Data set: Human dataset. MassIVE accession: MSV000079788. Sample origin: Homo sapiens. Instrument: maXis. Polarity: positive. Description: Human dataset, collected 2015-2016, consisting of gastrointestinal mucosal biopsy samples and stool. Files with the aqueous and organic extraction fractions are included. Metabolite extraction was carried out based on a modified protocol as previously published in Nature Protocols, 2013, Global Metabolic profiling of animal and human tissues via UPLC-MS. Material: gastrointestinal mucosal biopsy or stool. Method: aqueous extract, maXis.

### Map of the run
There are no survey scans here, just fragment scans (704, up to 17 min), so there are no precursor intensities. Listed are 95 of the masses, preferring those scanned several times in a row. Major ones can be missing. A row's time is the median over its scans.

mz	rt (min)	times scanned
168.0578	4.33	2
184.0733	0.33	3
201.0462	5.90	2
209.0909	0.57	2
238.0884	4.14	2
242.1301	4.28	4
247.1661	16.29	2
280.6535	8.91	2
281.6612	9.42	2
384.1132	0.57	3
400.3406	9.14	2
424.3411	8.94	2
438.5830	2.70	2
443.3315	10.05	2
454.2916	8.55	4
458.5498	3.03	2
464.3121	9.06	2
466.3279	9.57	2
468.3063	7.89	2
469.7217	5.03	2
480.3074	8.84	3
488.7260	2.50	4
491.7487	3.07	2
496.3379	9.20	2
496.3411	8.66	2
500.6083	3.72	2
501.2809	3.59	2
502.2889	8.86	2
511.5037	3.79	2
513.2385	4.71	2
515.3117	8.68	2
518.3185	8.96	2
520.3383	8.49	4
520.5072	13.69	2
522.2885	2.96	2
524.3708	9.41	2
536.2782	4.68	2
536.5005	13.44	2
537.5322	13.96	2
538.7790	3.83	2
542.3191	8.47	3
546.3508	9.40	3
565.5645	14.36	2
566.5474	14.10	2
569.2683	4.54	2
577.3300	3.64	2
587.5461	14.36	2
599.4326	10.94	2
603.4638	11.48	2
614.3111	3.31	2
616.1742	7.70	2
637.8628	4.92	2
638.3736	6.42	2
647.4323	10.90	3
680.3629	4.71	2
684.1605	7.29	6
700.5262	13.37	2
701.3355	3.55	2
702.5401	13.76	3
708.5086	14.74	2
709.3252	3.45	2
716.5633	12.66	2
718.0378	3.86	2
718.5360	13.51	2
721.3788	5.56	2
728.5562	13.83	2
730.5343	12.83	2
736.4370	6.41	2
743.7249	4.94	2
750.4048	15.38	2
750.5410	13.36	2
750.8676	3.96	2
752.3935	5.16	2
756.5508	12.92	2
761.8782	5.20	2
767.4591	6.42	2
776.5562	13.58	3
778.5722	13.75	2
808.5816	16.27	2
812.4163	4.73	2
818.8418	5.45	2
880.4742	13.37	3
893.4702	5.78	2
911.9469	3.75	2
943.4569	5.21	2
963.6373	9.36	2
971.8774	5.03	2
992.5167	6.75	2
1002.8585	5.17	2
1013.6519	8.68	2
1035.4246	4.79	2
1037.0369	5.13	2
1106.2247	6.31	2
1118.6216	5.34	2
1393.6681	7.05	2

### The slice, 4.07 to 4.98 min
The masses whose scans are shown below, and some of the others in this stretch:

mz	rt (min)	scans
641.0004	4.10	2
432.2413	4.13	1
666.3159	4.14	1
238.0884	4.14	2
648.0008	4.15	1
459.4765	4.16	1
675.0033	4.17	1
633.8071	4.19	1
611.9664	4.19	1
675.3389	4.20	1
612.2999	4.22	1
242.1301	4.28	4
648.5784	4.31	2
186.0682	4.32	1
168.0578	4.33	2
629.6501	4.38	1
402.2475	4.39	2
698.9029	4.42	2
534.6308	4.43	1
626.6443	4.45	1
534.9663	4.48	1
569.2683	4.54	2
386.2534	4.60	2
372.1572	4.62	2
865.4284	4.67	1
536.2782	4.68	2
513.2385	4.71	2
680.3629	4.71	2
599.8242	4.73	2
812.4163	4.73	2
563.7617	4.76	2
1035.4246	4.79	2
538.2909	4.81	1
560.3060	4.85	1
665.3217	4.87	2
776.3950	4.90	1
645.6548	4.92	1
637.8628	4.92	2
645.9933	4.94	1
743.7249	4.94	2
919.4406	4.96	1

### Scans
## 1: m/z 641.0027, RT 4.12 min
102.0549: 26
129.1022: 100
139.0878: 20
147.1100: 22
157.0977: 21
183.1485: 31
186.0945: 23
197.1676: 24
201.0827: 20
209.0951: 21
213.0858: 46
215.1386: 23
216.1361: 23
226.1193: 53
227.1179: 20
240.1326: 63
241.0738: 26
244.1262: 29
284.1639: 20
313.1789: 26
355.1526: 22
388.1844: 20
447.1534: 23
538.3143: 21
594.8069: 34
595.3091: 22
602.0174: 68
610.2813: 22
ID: By mass alone: 139.0878 C7H11N2O+, 102.0549 C4H8NO2+. Formula: undetermined. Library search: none.

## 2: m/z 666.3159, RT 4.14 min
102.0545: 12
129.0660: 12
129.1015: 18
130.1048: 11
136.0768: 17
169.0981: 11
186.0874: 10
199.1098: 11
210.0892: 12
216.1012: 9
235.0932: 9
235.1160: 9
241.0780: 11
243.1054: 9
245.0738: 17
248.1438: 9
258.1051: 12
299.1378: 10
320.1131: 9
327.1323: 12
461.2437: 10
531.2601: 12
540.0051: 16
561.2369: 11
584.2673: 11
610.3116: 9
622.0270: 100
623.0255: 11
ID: By mass alone: 136.0768 C8H10NO+, 102.0545 C4H8NO2+. Often a marker: 136.0768 (tyrosine immonium); isomers are possible. Formula: undetermined. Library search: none.

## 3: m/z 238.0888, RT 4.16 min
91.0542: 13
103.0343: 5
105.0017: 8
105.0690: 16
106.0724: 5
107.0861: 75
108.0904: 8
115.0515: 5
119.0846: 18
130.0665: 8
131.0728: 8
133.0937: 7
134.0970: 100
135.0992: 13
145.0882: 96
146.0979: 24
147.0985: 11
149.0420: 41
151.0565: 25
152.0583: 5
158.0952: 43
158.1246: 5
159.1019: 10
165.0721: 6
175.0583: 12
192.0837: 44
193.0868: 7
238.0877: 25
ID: Likely formula C12H15NO2S ([M+H]+, ion C12H16NO2S+).
Possible structures for C12H15NO2S [M+H]+ (probability):
- 2-(3,4-dimethylphenyl)-1,3-thiazolidine-4-carboxylic acid, Cc1ccc(C2NC(C(=O)O)CS2)cc1C (0.13)
- 2-(3,5-dimethylphenyl)-1,3-thiazolidine-4-carboxylic acid, Cc1cc(C)cc(C2NC(C(=O)O)CS2)c1 (0.13)
- other (0.74)
Peaks:
- 91.0542 C7H7+ (loss of C5H9NO2S)
- 105.0017 C3H5O2S+ (loss of C9H11N)
- 105.0690 C8H9+ (loss of C4H7NO2S)
- 107.0861 C8H11+ (loss of C4H5NO2S)
- 119.0846 C9H11+ (loss of C3H5NO2S)
- 130.0665 C9H8N+ (loss of C3H8O2S)
- 134.0970 C9H12N+ (loss of C3H4O2S)
- 146.0979 C10H12N+ (loss of C2H4O2S)
- 149.0420 C9H9S+ (loss of C3H7NO2)
- 151.0565 C9H11S+ (loss of C3H5NO2)
- 165.0721 C10H13S+ (loss of C2H3NO2)
- 175.0583 C11H11S+ (loss of CH5NO2)
- 192.0837 C11H14NS+ (loss of CH2O2)
- 238.0877 precursor

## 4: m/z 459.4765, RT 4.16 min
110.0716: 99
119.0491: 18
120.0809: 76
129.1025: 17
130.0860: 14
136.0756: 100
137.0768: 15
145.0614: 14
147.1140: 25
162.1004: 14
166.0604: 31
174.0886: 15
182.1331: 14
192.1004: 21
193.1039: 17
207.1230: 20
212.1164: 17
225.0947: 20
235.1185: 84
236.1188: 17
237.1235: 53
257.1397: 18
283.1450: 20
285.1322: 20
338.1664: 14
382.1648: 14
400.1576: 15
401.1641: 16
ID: By mass alone: 120.0809 C8H10N+. Often a marker: 120.0809 (phenylalanine immonium); isomers are possible. Formula: undetermined. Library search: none.

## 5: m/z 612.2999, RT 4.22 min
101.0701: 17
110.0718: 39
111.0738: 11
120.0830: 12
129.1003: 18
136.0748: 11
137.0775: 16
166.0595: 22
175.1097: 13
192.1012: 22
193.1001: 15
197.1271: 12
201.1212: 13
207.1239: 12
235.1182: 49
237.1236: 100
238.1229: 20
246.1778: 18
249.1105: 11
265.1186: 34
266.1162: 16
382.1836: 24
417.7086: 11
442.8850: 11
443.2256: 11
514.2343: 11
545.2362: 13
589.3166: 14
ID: By mass alone: 101.0701 C4H9N2O+. Formula: undetermined. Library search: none.

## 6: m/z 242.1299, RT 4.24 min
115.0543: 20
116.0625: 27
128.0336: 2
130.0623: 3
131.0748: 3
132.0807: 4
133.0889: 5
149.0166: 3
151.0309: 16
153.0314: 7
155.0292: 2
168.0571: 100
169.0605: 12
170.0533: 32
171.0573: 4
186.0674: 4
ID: C13H20ClNO, seen as [M+H]+; assigned to threo-Dihydrobupropion, CC(NC(C)(C)C)C(O)c1cccc(Cl)c1.
Possible structures for C13H20ClNO [M+H]+ (probability):
- threo-Dihydrobupropion, CC(NC(C)(C)C)C(O)c1cccc(Cl)c1 (0.91)
- other (0.09)
Peaks:
- 115.0543 C9H7+
- 168.0571 C9H11ClN+ (loss of C4H10O)
- 186.0674 C9H13ClNO+ (loss of C4H8)

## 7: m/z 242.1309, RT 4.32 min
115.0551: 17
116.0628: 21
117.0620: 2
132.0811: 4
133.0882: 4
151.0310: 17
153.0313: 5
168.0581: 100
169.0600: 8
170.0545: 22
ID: C13H20ClNO, seen as [M+H]+; assigned to threo-Dihydrobupropion, CC(NC(C)(C)C)C(O)c1cccc(Cl)c1.
Possible structures for C13H20ClNO [M+H]+ (probability):
- threo-Dihydrobupropion, CC(NC(C)(C)C)C(O)c1cccc(Cl)c1 (0.92)
- other (0.08)
Peaks:
- 115.0551 C9H7+
- 168.0581 C9H11ClN+ (loss of C4H10O)

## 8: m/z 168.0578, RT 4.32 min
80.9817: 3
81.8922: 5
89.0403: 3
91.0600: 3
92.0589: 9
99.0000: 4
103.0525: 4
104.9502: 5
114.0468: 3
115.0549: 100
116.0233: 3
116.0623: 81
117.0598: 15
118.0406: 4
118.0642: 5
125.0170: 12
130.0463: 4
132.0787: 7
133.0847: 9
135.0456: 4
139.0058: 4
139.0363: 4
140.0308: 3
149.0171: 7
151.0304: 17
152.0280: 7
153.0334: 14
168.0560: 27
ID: Best ion formula, uncertain: C9H11ClN+. This ion alone may not settle the call.

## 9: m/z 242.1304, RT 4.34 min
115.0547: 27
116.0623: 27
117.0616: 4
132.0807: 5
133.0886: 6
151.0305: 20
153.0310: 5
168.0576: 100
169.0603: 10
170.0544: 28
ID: C13H20ClNO, seen as [M+H]+; assigned to threo-Dihydrobupropion, CC(NC(C)(C)C)C(O)c1cccc(Cl)c1.
Possible structures for C13H20ClNO [M+H]+ (probability):
- threo-Dihydrobupropion, CC(NC(C)(C)C)C(O)c1cccc(Cl)c1 (0.92)
- other (0.08)
Peaks:
- 115.0547 C9H7+
- 132.0807 C9H10N+
- 168.0576 C9H11ClN+ (loss of C4H10O)

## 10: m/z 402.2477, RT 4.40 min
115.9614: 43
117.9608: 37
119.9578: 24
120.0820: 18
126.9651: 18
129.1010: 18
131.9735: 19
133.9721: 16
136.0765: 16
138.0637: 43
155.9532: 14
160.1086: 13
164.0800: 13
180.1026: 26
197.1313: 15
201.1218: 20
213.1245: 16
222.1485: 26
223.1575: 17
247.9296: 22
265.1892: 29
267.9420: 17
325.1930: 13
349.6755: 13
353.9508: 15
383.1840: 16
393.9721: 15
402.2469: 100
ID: [M+H]+ of C21H31N5O3, probably O=C1CC2(CCCC2)CC(=O)N1CCCCN1CCN(c2ncc(O)cn2)CC1. Much of the strong signal is not assigned to this ion.

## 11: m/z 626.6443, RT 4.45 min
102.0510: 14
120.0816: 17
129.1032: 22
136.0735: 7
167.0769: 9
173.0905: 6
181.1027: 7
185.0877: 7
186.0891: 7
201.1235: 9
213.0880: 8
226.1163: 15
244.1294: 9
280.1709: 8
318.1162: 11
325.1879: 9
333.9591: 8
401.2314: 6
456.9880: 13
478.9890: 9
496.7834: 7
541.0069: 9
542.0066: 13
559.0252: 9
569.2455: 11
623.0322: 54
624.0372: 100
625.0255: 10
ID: By mass alone: 129.1032 C6H13N2O+, 120.0816 C8H10N+. Often a marker: 120.0816 (phenylalanine immonium); isomers are possible. Formula: undetermined. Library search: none.

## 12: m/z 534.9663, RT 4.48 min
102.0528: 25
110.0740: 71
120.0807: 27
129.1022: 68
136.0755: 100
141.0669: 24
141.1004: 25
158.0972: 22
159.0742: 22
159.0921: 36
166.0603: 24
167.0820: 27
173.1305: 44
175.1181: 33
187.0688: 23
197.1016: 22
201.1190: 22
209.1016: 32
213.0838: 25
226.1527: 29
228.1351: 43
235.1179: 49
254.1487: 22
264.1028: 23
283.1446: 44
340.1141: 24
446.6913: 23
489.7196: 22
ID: By mass alone: 158.0972 C11H12N+, 120.0807 C8H10N+. Often a marker: 120.0807 (phenylalanine immonium); isomers are possible. Formula: undetermined. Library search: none.

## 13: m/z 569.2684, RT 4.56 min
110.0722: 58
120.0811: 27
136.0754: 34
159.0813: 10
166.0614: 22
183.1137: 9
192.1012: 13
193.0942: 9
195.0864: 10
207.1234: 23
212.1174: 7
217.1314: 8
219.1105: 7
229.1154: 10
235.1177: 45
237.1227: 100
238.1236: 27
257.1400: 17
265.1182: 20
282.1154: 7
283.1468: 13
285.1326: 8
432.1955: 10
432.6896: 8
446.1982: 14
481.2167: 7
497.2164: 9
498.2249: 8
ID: By mass alone: 120.0811 C8H10N+. Often a marker: 120.0811 (phenylalanine immonium); isomers are possible. Formula: undetermined. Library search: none.

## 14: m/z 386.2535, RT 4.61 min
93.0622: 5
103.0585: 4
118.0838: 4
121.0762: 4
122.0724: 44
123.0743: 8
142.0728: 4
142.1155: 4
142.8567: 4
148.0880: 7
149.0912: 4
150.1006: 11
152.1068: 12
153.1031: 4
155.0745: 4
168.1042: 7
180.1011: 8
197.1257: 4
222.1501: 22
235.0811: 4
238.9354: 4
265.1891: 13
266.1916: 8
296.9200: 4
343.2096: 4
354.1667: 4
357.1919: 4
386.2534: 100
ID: Level 3: C21H31N5O2 | [M+H]+ | buspirone or isomer | O=C1CC2(CCCC2)CC(=O)N1CCCCN1CCN(c2ncccn2)CC1.
Peaks:
- 122.0724 C6H8N3+
- 148.0880 C8H10N3+
- 152.1068 C9H14NO+
- 222.1501 C13H20NO2+ (loss of C8H12N4)
- 386.2534 precursor

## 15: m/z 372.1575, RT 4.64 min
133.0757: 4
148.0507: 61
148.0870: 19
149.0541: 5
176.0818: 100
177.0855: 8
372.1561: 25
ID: [M+H]+ of Trazodone (C19H22ClN5O); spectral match. O=c1n(CCCN2CCN(c3cccc(Cl)c3)CC2)nc2ccccn12.
Peaks:
- 133.0757 C8H9N2+
- 148.0507 C7H6N3O+
- 148.0870 C8H10N3+
- 176.0818 C9H10N3O+ (loss of C10H13ClN2)
- 372.1561 precursor

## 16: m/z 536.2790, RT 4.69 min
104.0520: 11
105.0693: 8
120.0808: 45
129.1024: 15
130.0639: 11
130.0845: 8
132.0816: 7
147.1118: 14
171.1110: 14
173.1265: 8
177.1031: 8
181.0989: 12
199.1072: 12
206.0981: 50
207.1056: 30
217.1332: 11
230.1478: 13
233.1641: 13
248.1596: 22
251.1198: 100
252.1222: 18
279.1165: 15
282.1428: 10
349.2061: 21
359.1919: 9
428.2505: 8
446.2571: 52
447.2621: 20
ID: By mass alone: 147.1118 C6H15N2O2+, 132.0816 C9H10N+, 120.0808 C8H10N+. Often a marker: 120.0808 (phenylalanine immonium); isomers are possible. Formula: undetermined. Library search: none.

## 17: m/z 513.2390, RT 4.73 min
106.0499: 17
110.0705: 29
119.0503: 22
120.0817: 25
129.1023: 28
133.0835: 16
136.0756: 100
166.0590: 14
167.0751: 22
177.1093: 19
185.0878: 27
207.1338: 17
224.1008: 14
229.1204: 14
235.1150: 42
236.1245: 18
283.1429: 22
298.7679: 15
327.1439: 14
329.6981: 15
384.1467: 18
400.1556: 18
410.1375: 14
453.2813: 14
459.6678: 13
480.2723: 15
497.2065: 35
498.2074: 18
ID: By mass alone: 120.0817 C8H10N+, 106.0499 C3H8NO3+. Often a marker: 120.0817 (phenylalanine immonium); isomers are possible. Formula: undetermined. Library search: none.

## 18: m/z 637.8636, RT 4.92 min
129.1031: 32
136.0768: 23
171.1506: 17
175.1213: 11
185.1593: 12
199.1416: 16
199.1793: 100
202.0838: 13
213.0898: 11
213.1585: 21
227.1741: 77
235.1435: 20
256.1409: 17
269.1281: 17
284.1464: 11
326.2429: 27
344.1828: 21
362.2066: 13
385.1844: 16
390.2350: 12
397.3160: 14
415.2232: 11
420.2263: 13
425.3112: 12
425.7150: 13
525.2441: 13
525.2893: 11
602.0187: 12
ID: By mass alone: 171.1506 C9H19N2O+, 136.0768 C8H10NO+. Often a marker: 136.0768 (tyrosine immonium); isomers are possible. Formula: undetermined. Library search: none.

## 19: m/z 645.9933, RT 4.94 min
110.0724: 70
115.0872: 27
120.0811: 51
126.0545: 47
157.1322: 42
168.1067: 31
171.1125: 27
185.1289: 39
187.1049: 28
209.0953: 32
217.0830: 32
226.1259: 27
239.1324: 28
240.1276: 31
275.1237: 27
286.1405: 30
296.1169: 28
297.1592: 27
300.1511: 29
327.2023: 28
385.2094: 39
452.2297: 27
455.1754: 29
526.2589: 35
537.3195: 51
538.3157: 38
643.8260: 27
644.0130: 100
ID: By mass alone: 120.0811 C8H10N+, 115.0872 C5H11N2O+. Often a marker: 120.0811 (phenylalanine immonium); isomers are possible. Formula: undetermined. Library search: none.

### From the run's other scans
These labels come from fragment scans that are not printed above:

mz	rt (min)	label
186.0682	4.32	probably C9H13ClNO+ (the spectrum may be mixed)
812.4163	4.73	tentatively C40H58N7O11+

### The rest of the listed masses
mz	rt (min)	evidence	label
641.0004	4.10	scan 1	not assigned
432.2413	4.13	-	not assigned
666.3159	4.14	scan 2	not assigned
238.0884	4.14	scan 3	probably C12H15NO2S [M+H]+
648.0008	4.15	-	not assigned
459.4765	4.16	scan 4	not assigned
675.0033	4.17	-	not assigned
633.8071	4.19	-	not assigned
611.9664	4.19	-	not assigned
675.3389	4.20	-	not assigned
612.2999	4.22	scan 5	not assigned
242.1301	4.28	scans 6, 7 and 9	threo-Dihydrobupropion, C13H20ClNO [M+H]+
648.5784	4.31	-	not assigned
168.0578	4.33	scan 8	tentatively C9H11ClN+
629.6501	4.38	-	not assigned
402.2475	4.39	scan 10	likely O=C1CC2(CCCC2)CC(=O)N1CCCCN1CCN(c2ncc(O)cn2)CC1, C21H31N5O3 [M+H]+ (the spectrum may be mixed)
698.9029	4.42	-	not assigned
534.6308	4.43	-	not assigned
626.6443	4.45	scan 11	not assigned
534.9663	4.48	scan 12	not assigned
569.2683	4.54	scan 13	not assigned
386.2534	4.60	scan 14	tentatively buspirone or an isomer, C21H31N5O2 [M+H]+
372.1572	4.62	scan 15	putatively Trazodone, C19H22ClN5O [M+H]+
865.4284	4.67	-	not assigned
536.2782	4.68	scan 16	not assigned
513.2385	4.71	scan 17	not assigned
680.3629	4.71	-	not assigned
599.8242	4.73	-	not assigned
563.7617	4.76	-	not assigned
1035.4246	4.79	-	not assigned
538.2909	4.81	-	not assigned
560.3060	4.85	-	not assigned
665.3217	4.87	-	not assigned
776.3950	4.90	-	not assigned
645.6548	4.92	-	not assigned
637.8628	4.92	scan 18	not assigned
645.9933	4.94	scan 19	not assigned
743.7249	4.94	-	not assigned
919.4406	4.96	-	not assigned